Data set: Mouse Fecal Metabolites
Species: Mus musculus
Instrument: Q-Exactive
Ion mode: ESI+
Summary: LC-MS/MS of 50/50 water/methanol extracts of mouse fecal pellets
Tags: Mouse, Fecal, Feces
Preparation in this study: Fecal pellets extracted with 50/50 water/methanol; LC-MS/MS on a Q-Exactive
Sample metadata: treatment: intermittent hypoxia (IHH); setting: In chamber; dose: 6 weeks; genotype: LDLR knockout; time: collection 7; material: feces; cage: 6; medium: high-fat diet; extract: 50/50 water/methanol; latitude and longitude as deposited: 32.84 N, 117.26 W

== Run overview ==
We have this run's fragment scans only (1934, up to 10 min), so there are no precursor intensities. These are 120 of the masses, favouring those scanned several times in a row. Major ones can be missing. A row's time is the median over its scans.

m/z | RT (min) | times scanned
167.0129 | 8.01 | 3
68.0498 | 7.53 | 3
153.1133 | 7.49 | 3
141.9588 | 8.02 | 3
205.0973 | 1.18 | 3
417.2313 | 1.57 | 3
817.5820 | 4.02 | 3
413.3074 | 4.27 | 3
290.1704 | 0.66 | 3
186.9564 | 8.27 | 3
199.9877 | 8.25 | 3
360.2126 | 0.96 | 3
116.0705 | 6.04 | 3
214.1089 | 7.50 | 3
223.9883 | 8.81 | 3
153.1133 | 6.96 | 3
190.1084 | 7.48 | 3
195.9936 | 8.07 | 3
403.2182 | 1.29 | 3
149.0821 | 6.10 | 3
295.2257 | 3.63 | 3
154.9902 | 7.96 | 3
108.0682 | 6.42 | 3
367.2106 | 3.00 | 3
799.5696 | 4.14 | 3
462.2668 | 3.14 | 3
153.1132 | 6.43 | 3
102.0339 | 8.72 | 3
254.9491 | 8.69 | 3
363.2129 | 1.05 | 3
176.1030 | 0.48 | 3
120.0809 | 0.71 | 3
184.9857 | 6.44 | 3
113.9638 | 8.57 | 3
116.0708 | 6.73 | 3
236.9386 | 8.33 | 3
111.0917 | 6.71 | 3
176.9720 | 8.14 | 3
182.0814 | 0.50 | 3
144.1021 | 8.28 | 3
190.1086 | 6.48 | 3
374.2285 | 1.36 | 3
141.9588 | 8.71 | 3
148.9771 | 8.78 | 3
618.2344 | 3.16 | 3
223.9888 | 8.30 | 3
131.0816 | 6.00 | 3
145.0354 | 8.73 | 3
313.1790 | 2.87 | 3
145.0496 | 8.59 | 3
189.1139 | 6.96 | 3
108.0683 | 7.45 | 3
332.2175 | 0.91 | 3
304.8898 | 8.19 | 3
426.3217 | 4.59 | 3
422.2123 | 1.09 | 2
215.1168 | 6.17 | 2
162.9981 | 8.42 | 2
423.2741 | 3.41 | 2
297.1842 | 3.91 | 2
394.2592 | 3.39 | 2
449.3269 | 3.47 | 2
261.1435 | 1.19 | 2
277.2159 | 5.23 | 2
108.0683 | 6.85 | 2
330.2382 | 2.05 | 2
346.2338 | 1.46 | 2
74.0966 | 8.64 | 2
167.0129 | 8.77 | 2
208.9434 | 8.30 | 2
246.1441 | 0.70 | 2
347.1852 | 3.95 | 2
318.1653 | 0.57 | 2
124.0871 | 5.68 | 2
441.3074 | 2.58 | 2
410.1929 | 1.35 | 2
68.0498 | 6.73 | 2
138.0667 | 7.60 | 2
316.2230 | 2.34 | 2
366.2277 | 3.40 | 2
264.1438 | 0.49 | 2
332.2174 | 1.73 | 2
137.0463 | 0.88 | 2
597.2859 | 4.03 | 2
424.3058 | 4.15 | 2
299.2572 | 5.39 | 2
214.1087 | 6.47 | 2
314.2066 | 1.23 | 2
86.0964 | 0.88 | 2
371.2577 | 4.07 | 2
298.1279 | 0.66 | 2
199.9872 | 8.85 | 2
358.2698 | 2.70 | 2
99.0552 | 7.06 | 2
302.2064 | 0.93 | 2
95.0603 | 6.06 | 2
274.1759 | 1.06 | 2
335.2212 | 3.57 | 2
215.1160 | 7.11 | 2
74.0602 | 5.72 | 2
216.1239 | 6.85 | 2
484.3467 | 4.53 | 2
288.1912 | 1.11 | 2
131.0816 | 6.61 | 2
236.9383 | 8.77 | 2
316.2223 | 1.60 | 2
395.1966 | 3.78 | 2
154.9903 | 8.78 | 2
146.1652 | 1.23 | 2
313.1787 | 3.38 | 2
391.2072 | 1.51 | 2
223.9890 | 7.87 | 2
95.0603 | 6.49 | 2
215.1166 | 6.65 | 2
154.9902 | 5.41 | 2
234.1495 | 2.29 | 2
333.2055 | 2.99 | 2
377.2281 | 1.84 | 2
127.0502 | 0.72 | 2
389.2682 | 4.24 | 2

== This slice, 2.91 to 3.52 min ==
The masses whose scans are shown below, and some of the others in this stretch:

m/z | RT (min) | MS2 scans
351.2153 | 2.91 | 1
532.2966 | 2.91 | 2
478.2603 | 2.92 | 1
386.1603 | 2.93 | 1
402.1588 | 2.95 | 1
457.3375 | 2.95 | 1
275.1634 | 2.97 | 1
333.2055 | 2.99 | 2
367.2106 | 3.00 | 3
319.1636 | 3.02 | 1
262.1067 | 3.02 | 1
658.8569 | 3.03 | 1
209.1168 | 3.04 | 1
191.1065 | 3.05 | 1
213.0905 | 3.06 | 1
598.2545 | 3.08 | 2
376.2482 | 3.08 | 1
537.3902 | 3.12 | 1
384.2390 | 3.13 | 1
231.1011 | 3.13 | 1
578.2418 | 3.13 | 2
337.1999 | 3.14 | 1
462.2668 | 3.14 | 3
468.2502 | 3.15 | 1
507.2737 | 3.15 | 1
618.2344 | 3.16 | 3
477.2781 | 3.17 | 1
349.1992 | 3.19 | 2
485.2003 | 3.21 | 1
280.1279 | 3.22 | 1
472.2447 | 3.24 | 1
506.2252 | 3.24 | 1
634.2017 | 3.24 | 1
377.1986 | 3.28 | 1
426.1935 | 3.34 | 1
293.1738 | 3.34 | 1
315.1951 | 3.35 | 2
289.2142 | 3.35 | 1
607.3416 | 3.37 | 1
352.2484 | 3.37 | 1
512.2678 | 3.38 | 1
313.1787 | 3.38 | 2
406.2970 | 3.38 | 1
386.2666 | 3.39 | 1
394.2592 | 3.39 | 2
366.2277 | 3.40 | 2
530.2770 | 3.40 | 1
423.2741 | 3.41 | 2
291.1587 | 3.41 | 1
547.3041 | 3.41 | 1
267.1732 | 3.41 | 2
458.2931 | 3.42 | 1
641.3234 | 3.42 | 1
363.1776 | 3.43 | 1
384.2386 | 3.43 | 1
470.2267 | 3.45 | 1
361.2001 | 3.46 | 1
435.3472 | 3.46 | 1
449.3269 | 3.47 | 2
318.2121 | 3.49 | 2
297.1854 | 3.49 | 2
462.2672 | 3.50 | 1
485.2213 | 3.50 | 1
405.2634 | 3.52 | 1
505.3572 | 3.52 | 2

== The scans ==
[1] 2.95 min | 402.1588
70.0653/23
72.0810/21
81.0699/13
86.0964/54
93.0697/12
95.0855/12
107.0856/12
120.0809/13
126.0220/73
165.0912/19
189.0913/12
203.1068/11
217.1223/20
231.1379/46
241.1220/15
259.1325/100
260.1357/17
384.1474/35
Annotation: Likely formula C18H27NO7S ([M+H]+, ion C18H28NO7S+).
Peak assignments:
  384.1474 C18H26NO6S+ (H2O lost)
  259.1325 C16H19O3+
  241.1220 C16H17O2+
  231.1379 C15H19O2+ (C3H9NO5S lost)
  217.1223 C14H17O2+ (C4H11NO5S lost)
  203.1068 C13H15O2+ (C5H13NO5S lost)
  189.0913 C12H13O2+
  165.0912 C10H13O2+
  126.0220 C2H8NO3S+
  120.0809 C8H10N+
  107.0856 C8H11+
  95.0855 C7H11+
  93.0697 C7H9+
  86.0964 C5H12N+
  81.0699 C6H9+
  72.0810 C4H10N+
  70.0653 C4H8N+
Ranked candidates for C18H27NO7S [M+H]+:
  CC1=C(C)C(=O)C(CCC(C)(O)CCC(=O)NCCS(=O)(=O)O)=C(C)C1=O (in silico): 0.11
  other: 0.89

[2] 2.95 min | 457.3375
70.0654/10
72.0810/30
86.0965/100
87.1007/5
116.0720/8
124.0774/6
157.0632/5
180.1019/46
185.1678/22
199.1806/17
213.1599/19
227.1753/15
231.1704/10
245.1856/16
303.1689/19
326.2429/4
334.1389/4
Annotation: Likely formula C23H44N4O5 ([M+H]+, ion C23H45N4O5+).
Peak assignments:
  326.2429 C17H32N3O3+ (C6H13NO2 lost)
  303.1689 C12H23N4O5+ (C11H22 lost)
  245.1856 C12H25N2O3+
  231.1704 C11H23N2O3+
  227.1753 C12H23N2O2+
  213.1599 C11H21N2O2+
  199.1806 C11H23N2O+
  180.1019 C10H14NO2+
  86.0965 C5H12N+
  72.0810 C4H10N+
  70.0654 C4H8N+

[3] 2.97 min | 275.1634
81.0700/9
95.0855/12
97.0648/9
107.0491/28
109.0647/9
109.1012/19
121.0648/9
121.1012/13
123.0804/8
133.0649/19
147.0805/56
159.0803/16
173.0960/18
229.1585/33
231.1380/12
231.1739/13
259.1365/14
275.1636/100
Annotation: The ion is C17H23O3+.
Peak assignments:
  275.1636 C17H23O3+ (precursor)
  231.1739 C16H23O+ (CO2 lost)
  231.1380 C15H19O2+ (C2H4O lost)
  229.1585 C16H21O+ (CH2O2 lost)
  173.0960 C12H13O+ (C5H10O2 lost)
  159.0803 C11H11O+ (C6H12O2 lost)
  147.0805 C10H11O+ (C7H12O2 lost)
  133.0649 C9H9O+ (C8H14O2 lost)
  123.0804 C8H11O+ (C9H12O2 lost)
  121.1012 C9H13+ (C8H10O3 lost)
  121.0648 C8H9O+ (C9H14O2 lost)
  109.1012 C8H13+ (C9H10O3 lost)
  109.0647 C7H9O+ (C10H14O2 lost)
  107.0491 C7H7O+ (C10H16O2 lost)
  97.0648 C6H9O+ (C11H14O2 lost)
  95.0855 C7H11+ (C10H12O3 lost)
  81.0700 C6H9+ (C11H14O3 lost)

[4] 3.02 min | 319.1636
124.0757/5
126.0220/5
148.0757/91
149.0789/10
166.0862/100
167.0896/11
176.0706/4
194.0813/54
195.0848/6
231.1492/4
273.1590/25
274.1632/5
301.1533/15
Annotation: Likely formula C17H22N2O4 ([M+H]+, ion C17H23N2O4+).
Peak assignments:
  301.1533 C17H21N2O3+ (H2O lost)
  273.1590 C16H21N2O2+ (CH2O2 lost)
  231.1492 C14H19N2O+ (C3H4O3 lost)
  194.0813 C10H12NO3+ (C7H11NO lost)
  176.0706 C10H10NO2+ (C7H13NO2 lost)
  166.0862 C9H12NO2+ (C8H11NO2 lost)
  148.0757 C9H10NO+ (C8H13NO3 lost)
  124.0757 C7H10NO+ (C10H13NO3 lost)

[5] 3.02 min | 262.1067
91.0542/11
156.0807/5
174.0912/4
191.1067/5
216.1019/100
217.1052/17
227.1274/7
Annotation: Likely formula C14H15NO4 ([M+H]+, ion C14H16NO4+).
Peak assignments:
  216.1019 C13H14NO2+ (CH2O2 lost)
  191.1067 C12H15O2+ (C2HNO2 lost)
  174.0912 C11H12NO+ (C3H4O3 lost)
  156.0807 C11H10N+ (C3H6O4 lost)
  91.0542 C7H7+ (C7H9NO4 lost)

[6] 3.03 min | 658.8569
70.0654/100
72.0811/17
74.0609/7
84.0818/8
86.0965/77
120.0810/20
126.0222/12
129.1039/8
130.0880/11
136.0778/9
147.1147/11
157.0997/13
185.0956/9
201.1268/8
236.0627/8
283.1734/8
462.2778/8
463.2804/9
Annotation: Low-mass fragments fit 120.0810 C8H10N+, 86.0965 C5H12N+, 84.0818 C5H10N+, 74.0609 C3H8NO+, 72.0811 C4H10N+, 70.0654 C4H8N+. Often a marker: 120.0810 (phenylalanine immonium), 86.0965 (leucine or isoleucine immonium), 70.0654 (proline immonium); isomers are possible.

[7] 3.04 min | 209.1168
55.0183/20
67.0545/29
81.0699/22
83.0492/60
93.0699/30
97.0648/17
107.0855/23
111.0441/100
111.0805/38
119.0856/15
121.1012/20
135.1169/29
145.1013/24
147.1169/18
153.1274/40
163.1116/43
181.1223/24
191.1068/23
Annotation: The ion is C12H17O3+.
Peak assignments:
  191.1068 C12H15O2+ (H2O lost)
  181.1223 C11H17O2+ (CO lost)
  163.1116 C11H15O+ (CH2O2 lost)
  153.1274 C10H17O+ (C2O2 lost)
  147.1169 C11H15+ (CH2O3 lost)
  145.1013 C11H13+ (CH2O2 + H2O lost)
  135.1169 C10H15+ (C2H2O3 lost)
  121.1012 C9H13+ (C3H4O3 lost)
  119.0856 C9H11+ (C3H6O3 lost)
  111.0805 C7H11O+ (C5H6O2 lost)
  111.0441 C6H7O2+ (C6H10O lost)
  107.0855 C8H11+ (C4H6O3 lost)
  97.0648 C6H9O+ (C6H8O2 lost)
  93.0699 C7H9+ (C5H8O3 lost)
  83.0492 C5H7O+ (C7H10O2 lost)
  81.0699 C6H9+ (C6H8O3 lost)
  67.0545 C5H7+ (C7H10O3 lost)
  55.0183 C3H3O+ (C9H14O2 lost)

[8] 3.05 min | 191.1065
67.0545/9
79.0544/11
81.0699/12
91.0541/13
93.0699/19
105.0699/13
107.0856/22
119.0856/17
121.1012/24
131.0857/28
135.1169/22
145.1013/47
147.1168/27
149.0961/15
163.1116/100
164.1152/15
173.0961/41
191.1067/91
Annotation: The ion is C12H15O2+.
Peak assignments:
  191.1067 C12H15O2+ (precursor)
  173.0961 C12H13O+ (H2O lost)
  163.1116 C11H15O+ (CO lost)
  149.0961 C10H13O+ (C2H2O lost)
  147.1168 C11H15+ (CO2 lost)
  145.1013 C11H13+ (CH2O2 lost)
  135.1169 C10H15+ (C2O2 lost)
  131.0857 C10H11+ (C2H4O2 lost)
  121.1012 C9H13+ (C3H2O2 lost)
  119.0856 C9H11+ (C3H4O2 lost)
  107.0856 C8H11+ (C4H4O2 lost)
  105.0699 C8H9+ (C4H6O2 lost)
  93.0699 C7H9+ (C5H6O2 lost)
  91.0541 C7H7+ (C5H8O2 lost)
  81.0699 C6H9+ (C6H6O2 lost)
  79.0544 C6H7+ (C6H8O2 lost)
  67.0545 C5H7+ (C7H8O2 lost)

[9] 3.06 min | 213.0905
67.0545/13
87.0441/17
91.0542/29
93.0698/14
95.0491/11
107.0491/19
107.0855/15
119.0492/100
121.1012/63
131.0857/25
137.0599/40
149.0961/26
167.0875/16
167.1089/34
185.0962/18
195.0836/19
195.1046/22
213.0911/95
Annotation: The ion is C14H13O2+.
Peak assignments:
  213.0911 C14H13O2+ (precursor)
  185.0962 C13H13O+ (CO lost)
  137.0599 C8H9O2+ (C6H4 lost)
  131.0857 C10H11+ (C4H2O2 lost)
  119.0492 C8H7O+ (C6H6O lost)
  107.0491 C7H7O+ (C7H6O lost)
  95.0491 C6H7O+ (C8H6O lost)
  93.0698 C7H9+ (C7H4O2 lost)
  91.0542 C7H7+ (C7H6O2 lost)
  87.0441 C4H7O2+ (C10H6 lost)
  67.0545 C5H7+ (C9H6O2 lost)

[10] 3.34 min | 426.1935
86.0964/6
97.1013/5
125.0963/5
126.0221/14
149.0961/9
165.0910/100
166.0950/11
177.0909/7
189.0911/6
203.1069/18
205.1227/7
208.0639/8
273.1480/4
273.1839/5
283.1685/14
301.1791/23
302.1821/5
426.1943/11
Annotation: Likely formula C21H31NO6S ([M+H]+, ion C21H32NO6S+).
Peak assignments:
  426.1943 C21H32NO6S+ (precursor)
  301.1791 C19H25O3+ (C2H7NO3S lost)
  283.1685 C19H23O2+
  273.1839 C18H25O2+ (C3H7NO4S lost)
  273.1480 C17H21O3+ (C4H11NO3S lost)
  208.0639 C7H14NO4S+
  205.1227 C13H17O2+
  203.1069 C13H15O2+
  189.0911 C12H13O2+
  177.0909 C11H13O2+
  165.0910 C10H13O2+
  149.0961 C10H13O+
  126.0221 C2H8NO3S+
  125.0963 C8H13O+
  97.1013 C7H13+
  86.0964 C5H12N+

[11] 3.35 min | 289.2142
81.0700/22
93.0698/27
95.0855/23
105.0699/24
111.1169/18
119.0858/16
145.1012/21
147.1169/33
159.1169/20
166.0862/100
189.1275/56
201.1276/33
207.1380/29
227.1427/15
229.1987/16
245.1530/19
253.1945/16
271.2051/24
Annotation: Tentative composition C19H29O2+. This scan alone may not settle the call.
Peak assignments:
  271.2051 C19H27O+ (H2O lost)
  253.1945 C19H25+ (2 H2O lost)
  245.1530 C16H21O2+ (C3H8 lost)
  227.1427 C16H19O+
  207.1380 C13H19O2+ (C6H10 lost)
  201.1276 C14H17O+ (C5H12O lost)
  189.1275 C13H17O+ (C6H12O lost)
  159.1169 C12H15+ (C7H14O2 lost)
  147.1169 C11H15+ (C8H14O2 lost)
  145.1012 C11H13+ (C8H16O2 lost)
  119.0858 C9H11+ (C10H18O2 lost)
  111.1169 C8H15+ (C11H14O2 lost)
  105.0699 C8H9+ (C11H20O2 lost)
  95.0855 C7H11+ (C12H18O2 lost)
  93.0698 C7H9+ (C12H20O2 lost)
  81.0700 C6H9+

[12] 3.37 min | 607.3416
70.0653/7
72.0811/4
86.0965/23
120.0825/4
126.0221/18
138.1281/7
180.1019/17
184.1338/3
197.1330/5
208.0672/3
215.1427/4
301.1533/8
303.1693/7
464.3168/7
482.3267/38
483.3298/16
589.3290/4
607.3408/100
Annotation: Neutral losses: H2O to 589.3290. Low-mass fragments fit 138.1281 C9H16N+, 86.0965 C5H12N+, 72.0811 C4H10N+, 70.0653 C4H8N+. Often a marker: 86.0965 (leucine or isoleucine immonium), 70.0653 (proline immonium); isomers are possible. Ranked ion formulas (unconfirmed): C32H51N2O7S+, score 0.13.

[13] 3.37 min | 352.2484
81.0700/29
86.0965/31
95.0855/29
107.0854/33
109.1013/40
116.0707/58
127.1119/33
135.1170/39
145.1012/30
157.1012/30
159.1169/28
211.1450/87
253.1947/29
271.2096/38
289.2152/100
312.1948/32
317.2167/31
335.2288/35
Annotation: Tentative composition C20H34NO4+.
Peak assignments:
  289.2152 C19H29O2+ (CH5NO2 lost)
  253.1947 C19H25+
  159.1169 C12H15+ (C8H19NO4 lost)
  157.1012 C12H13+
  145.1012 C11H13+
  135.1170 C10H15+
  127.1119 C8H15O+
  109.1013 C8H13+
  107.0854 C8H11+
  95.0855 C7H11+
  81.0700 C6H9+

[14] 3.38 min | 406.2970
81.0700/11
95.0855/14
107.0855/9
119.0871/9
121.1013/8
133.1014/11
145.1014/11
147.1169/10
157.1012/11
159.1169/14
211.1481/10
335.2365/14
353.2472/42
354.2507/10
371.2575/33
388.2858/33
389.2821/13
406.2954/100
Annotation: Tentative composition C24H40NO4+. Likely class: Steroids and steroid derivatives. This scan alone may not settle the call.
Peak assignments:
  406.2954 C24H40NO4+ (precursor)
  388.2858 C24H38NO3+ (H2O lost)
  371.2575 C24H35O3+ (H2O + NH3 lost)
  353.2472 C24H33O2+ (2 H2O + NH3 lost)
  335.2365 C24H31O+
  211.1481 C16H19+
  159.1169 C12H15+
  157.1012 C12H13+
  147.1169 C11H15+
  145.1014 C11H13+
  133.1014 C10H13+
  121.1013 C9H13+
  107.0855 C8H11+
  95.0855 C7H11+
  81.0700 C6H9+

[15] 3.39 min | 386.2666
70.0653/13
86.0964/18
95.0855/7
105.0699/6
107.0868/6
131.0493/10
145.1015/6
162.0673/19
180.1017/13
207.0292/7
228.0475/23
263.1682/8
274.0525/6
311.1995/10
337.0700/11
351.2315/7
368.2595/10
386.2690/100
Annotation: Tentative composition C24H36NO3+.
Peak assignments:
  386.2690 C24H36NO3+ (precursor)
  368.2595 C24H34NO2+ (H2O lost)
  351.2315 C24H31O2+ (H2O + NH3 lost)
  311.1995 C21H27O2+ (C3H9NO lost)
  180.1017 C10H14NO2+
  145.1015 C11H13+
  131.0493 C9H7O+
  107.0868 C8H11+
  105.0699 C8H9+
  95.0855 C7H11+
  86.0964 C5H12N+
  70.0653 C4H8N+

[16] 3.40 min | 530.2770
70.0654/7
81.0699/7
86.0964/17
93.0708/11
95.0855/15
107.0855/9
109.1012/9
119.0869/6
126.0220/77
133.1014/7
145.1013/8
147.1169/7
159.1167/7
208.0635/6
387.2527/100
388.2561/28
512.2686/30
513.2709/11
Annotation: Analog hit: a known compound | CC(CCC(=O)NCCS(=O)(=O)O)C1CCC2C3C=CC4CC(=O)CCC4(C)C3CC(O)C12C | [M+H]+ | delta +34.0055 | +H2O2. Ion C26H44NO8S+, neutral C26H43NO8S. Treat the relationship as a lead only.
Peak assignments:
  512.2686 C26H42NO7S+ (H2O lost)
  387.2527 C24H35O4+
  208.0635 C7H14NO4S+
  159.1167 C12H15+
  147.1169 C11H15+
  145.1013 C11H13+
  133.1014 C10H13+
  126.0220 C2H8NO3S+
  109.1012 C8H13+
  107.0855 C8H11+
  95.0855 C7H11+
  93.0708 C7H9+
  86.0964 C5H12N+
  81.0699 C6H9+
  70.0654 C4H8N+

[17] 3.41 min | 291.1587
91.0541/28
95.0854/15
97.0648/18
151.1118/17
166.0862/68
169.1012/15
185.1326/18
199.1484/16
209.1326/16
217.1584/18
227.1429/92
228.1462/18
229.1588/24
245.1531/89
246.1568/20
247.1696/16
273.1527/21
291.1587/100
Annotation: Likely formula C17H22O4 ([M+H]+, ion C17H23O4+).
Peak assignments:
  291.1587 C17H23O4+ (precursor)
  247.1696 C16H23O2+ (CO2 lost)
  245.1531 C16H21O2+ (CH2O2 lost)
  229.1588 C16H21O+ (CH2O3 lost)
  227.1429 C16H19O+ (CH2O2 + H2O lost)
  217.1584 C15H21O+ (C2H2O3 lost)
  209.1326 C16H17+
  199.1484 C15H19+ (C2H4O4 lost)
  185.1326 C14H17+ (C3H6O4 lost)
  169.1012 C13H13+ (C4H10O4 lost)
  151.1118 C10H15O+ (C7H8O3 lost)
  97.0648 C6H9O+ (C11H14O3 lost)
  95.0854 C7H11+ (C10H12O4 lost)
  91.0541 C7H7+

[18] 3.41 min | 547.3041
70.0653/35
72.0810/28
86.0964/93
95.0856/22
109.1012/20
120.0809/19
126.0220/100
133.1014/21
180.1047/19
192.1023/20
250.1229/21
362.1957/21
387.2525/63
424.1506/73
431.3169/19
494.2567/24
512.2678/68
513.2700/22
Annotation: Appears at about the same time as scan 16, and together they fit one molecule, C26H43NO8S, as [M+H]+ there and [M+NH4]+ here. That would make the ion C26H47N2O8S+.
Peak assignments:
  512.2678 C26H42NO7S+ (H2O + NH3 lost)
  494.2567 C26H40NO6S+ (2 H2O + NH3 lost)
  431.3169 C24H47O4S+ (C2N2O4 lost)
  387.2525 C24H35O4+
  250.1229 C17H16NO+
  192.1023 C11H14NO2+
  180.1047 C7H18NO2S+
  133.1014 C10H13+
  126.0220 C2H8NO3S+
  120.0809 C8H10N+
  109.1012 C8H13+
  95.0856 C7H11+
  86.0964 C5H12N+
  72.0810 C4H10N+
  70.0653 C4H8N+

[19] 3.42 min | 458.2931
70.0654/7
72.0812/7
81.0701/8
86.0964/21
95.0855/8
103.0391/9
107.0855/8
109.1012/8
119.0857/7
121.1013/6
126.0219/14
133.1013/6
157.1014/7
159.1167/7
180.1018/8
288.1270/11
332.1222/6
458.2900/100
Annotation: Tentative composition C27H40NO5+. This scan alone may not settle the call.
Peak assignments:
  458.2900 C27H40NO5+ (precursor)
  180.1018 C10H14NO2+
  159.1167 C12H15+
  157.1014 C12H13+
  133.1013 C10H13+
  121.1013 C9H13+
  119.0857 C9H11+
  109.1012 C8H13+
  107.0855 C8H11+
  103.0391 C4H7O3+
  95.0855 C7H11+
  86.0964 C5H12N+
  81.0701 C6H9+
  72.0812 C4H10N+
  70.0654 C4H8N+

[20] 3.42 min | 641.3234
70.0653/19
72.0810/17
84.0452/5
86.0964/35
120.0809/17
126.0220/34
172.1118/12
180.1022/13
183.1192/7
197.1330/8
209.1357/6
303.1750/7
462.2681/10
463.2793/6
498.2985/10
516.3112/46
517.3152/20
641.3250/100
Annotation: Low-mass fragments fit 120.0809 C8H10N+, 86.0964 C5H12N+, 84.0452 C4H6NO+, 72.0810 C4H10N+, 70.0653 C4H8N+. Often a marker: 120.0809 (phenylalanine immonium), 86.0964 (leucine or isoleucine immonium), 70.0653 (proline immonium); isomers are possible.

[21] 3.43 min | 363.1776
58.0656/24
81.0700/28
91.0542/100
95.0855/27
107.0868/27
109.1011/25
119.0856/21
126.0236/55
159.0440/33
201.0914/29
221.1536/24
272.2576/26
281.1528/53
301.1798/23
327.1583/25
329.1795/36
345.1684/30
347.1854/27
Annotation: Likely formula C20H26O6 ([M+H]+, ion C20H27O6+).
Peak assignments:
  345.1684 C20H25O5+ (H2O lost)
  327.1583 C20H23O4+ (2 H2O lost)
  301.1798 C19H25O3+ (CH2O3 lost)
  281.1528 C19H21O2+
  221.1536 C14H21O2+ (C6H6O4 lost)
  201.0914 C13H13O2+ (C7H14O4 lost)
  159.0440 C10H7O2+
  119.0856 C9H11+
  109.1011 C8H13+
  107.0868 C8H11+
  95.0855 C7H11+
  91.0542 C7H7+
  81.0700 C6H9+

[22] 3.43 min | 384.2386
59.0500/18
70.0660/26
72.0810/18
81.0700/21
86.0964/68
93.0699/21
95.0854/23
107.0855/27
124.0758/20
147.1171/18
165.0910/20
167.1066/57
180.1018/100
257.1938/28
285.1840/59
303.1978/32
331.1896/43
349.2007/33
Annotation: The ion is C20H34NO6+.
Peak assignments:
  349.2007 C20H29O5+ (H2O + NH3 lost)
  331.1896 C20H27O4+ (2 H2O + NH3 lost)
  303.1978 C19H27O3+
  285.1840 C19H25O2+
  180.1018 C10H14NO2+
  167.1066 C10H15O2+
  165.0910 C10H13O2+
  147.1171 C11H15+
  107.0855 C8H11+
  95.0854 C7H11+
  93.0699 C7H9+
  81.0700 C6H9+
  59.0500 C3H7O+

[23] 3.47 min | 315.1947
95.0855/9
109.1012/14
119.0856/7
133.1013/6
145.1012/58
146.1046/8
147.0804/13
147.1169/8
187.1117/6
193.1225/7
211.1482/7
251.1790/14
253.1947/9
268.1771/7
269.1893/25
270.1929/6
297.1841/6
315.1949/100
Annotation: The ion is C20H27O3+.
Peak assignments:
  315.1949 C20H27O3+ (precursor)
  297.1841 C20H25O2+ (H2O lost)
  269.1893 C19H25O+ (CH2O2 lost)
  253.1947 C19H25+ (CH2O3 lost)
  251.1790 C19H23+ (CH2O2 + H2O lost)
  211.1482 C16H19+ (C4H8O3 lost)
  193.1225 C12H17O2+ (C8H10O lost)
  187.1117 C13H15O+ (C7H12O2 lost)
  147.1169 C11H15+ (C9H12O3 lost)
  147.0804 C10H11O+ (C10H16O2 lost)
  145.1012 C11H13+ (C9H14O3 lost)
  133.1013 C10H13+ (C10H14O3 lost)
  119.0856 C9H11+ (C11H16O3 lost)
  109.1012 C8H13+
  95.0855 C7H11+

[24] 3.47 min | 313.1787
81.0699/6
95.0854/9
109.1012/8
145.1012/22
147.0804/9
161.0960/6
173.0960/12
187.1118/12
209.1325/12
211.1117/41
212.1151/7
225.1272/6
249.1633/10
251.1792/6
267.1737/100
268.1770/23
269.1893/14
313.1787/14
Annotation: The ion is C20H25O3+.
Peak assignments:
  313.1787 C20H25O3+ (precursor)
  269.1893 C19H25O+ (CO2 lost)
  267.1737 C19H23O+ (CH2O2 lost)
  251.1792 C19H23+ (CH2O3 lost)
  249.1633 C19H21+ (CH2O2 + H2O lost)
  225.1272 C16H17O+ (C4H8O2 lost)
  211.1117 C15H15O+ (C5H10O2 lost)
  209.1325 C16H17+ (C4H8O3 lost)
  187.1118 C13H15O+ (C7H10O2 lost)
  173.0960 C12H13O+ (C8H12O2 lost)
  161.0960 C11H13O+ (C9H12O2 lost)
  147.0804 C10H11O+ (C10H14O2 lost)
  145.1012 C11H13+ (C9H12O3 lost)
  109.1012 C8H13+
  95.0854 C7H11+
  81.0699 C6H9+

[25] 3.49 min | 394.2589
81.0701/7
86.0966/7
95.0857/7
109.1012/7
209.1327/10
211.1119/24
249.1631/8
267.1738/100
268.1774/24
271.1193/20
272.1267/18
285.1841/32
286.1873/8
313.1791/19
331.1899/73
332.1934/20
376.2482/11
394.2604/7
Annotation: The ion is C22H36NO5+.
Peak assignments:
  394.2604 C22H36NO5+ (precursor)
  376.2482 C22H34NO4+ (H2O lost)
  331.1899 C20H27O4+
  313.1791 C20H25O3+
  285.1841 C19H25O2+
  267.1738 C19H23O+
  249.1631 C19H21+
  211.1119 C15H15O+
  209.1327 C16H17+
  109.1012 C8H13+
  95.0857 C7H11+
  81.0701 C6H9+

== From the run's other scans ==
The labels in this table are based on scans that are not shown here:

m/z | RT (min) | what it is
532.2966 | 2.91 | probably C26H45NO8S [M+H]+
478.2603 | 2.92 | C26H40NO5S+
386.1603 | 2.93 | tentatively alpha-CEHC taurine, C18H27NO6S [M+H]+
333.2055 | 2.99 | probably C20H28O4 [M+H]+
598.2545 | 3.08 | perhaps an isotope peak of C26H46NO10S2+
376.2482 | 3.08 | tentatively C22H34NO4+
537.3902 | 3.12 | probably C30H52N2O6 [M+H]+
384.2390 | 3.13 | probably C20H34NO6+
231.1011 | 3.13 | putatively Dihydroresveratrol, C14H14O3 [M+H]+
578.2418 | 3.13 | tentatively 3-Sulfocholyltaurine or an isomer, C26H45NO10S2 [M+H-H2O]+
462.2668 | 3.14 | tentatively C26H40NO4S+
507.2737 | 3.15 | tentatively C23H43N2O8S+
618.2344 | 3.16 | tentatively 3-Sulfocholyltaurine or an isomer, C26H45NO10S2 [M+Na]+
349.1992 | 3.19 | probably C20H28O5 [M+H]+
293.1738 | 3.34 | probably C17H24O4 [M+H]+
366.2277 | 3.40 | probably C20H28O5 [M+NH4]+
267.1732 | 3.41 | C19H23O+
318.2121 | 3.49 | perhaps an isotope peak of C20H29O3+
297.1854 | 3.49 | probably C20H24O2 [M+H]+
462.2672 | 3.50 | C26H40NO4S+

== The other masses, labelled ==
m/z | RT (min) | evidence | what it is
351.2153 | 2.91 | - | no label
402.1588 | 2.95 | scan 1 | probably C18H27NO7S [M+H]+
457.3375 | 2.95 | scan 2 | probably C23H44N4O5 [M+H]+
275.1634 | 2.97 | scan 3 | C17H23O3+
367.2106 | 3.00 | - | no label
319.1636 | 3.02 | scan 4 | probably C17H22N2O4 [M+H]+
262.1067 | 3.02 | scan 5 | probably C14H15NO4 [M+H]+
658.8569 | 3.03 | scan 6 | no label
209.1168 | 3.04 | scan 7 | C12H17O3+
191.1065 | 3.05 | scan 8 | C12H15O2+
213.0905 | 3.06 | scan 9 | C14H13O2+
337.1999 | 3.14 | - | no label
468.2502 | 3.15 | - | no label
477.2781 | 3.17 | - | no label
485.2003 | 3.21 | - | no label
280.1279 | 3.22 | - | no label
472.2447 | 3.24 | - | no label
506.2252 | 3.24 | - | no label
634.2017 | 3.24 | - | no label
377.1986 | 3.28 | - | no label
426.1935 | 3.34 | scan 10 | probably C21H31NO6S [M+H]+
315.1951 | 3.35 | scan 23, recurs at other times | C20H27O3+ (perhaps background, or a peak's tail)
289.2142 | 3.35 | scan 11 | tentatively C19H29O2+
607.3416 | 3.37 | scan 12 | no label
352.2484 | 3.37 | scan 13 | tentatively C20H34NO4+
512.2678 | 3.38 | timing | probably [M+H-H2O]+ of the molecule that gives 530.2770 (C26H43NO8S)
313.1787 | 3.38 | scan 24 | C20H25O3+
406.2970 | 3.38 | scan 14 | tentatively C24H40NO4+
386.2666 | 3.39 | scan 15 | tentatively C24H36NO3+
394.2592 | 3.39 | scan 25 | C22H36NO5+
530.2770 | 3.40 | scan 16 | probably C26H43NO8S [M+H]+
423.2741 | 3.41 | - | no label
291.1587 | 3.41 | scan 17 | probably C17H22O4 [M+H]+
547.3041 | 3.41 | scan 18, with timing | probably [M+NH4]+ of the molecule that gives 530.2770 (C26H43NO8S)
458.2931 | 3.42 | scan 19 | tentatively C27H40NO5+
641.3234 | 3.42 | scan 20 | no label
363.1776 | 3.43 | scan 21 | probably C20H26O6 [M+H]+
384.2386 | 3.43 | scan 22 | C20H34NO6+
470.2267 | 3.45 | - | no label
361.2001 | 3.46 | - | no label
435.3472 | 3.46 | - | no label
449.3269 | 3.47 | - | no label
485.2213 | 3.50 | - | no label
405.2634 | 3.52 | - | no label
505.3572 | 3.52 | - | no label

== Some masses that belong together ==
- At 3.40 min, 3 masses probably come from one molecule, C26H43NO8S: 530.2770 [M+H]+, 547.3041 [M+NH4]+ and 512.2678 [M+H-H2O]+.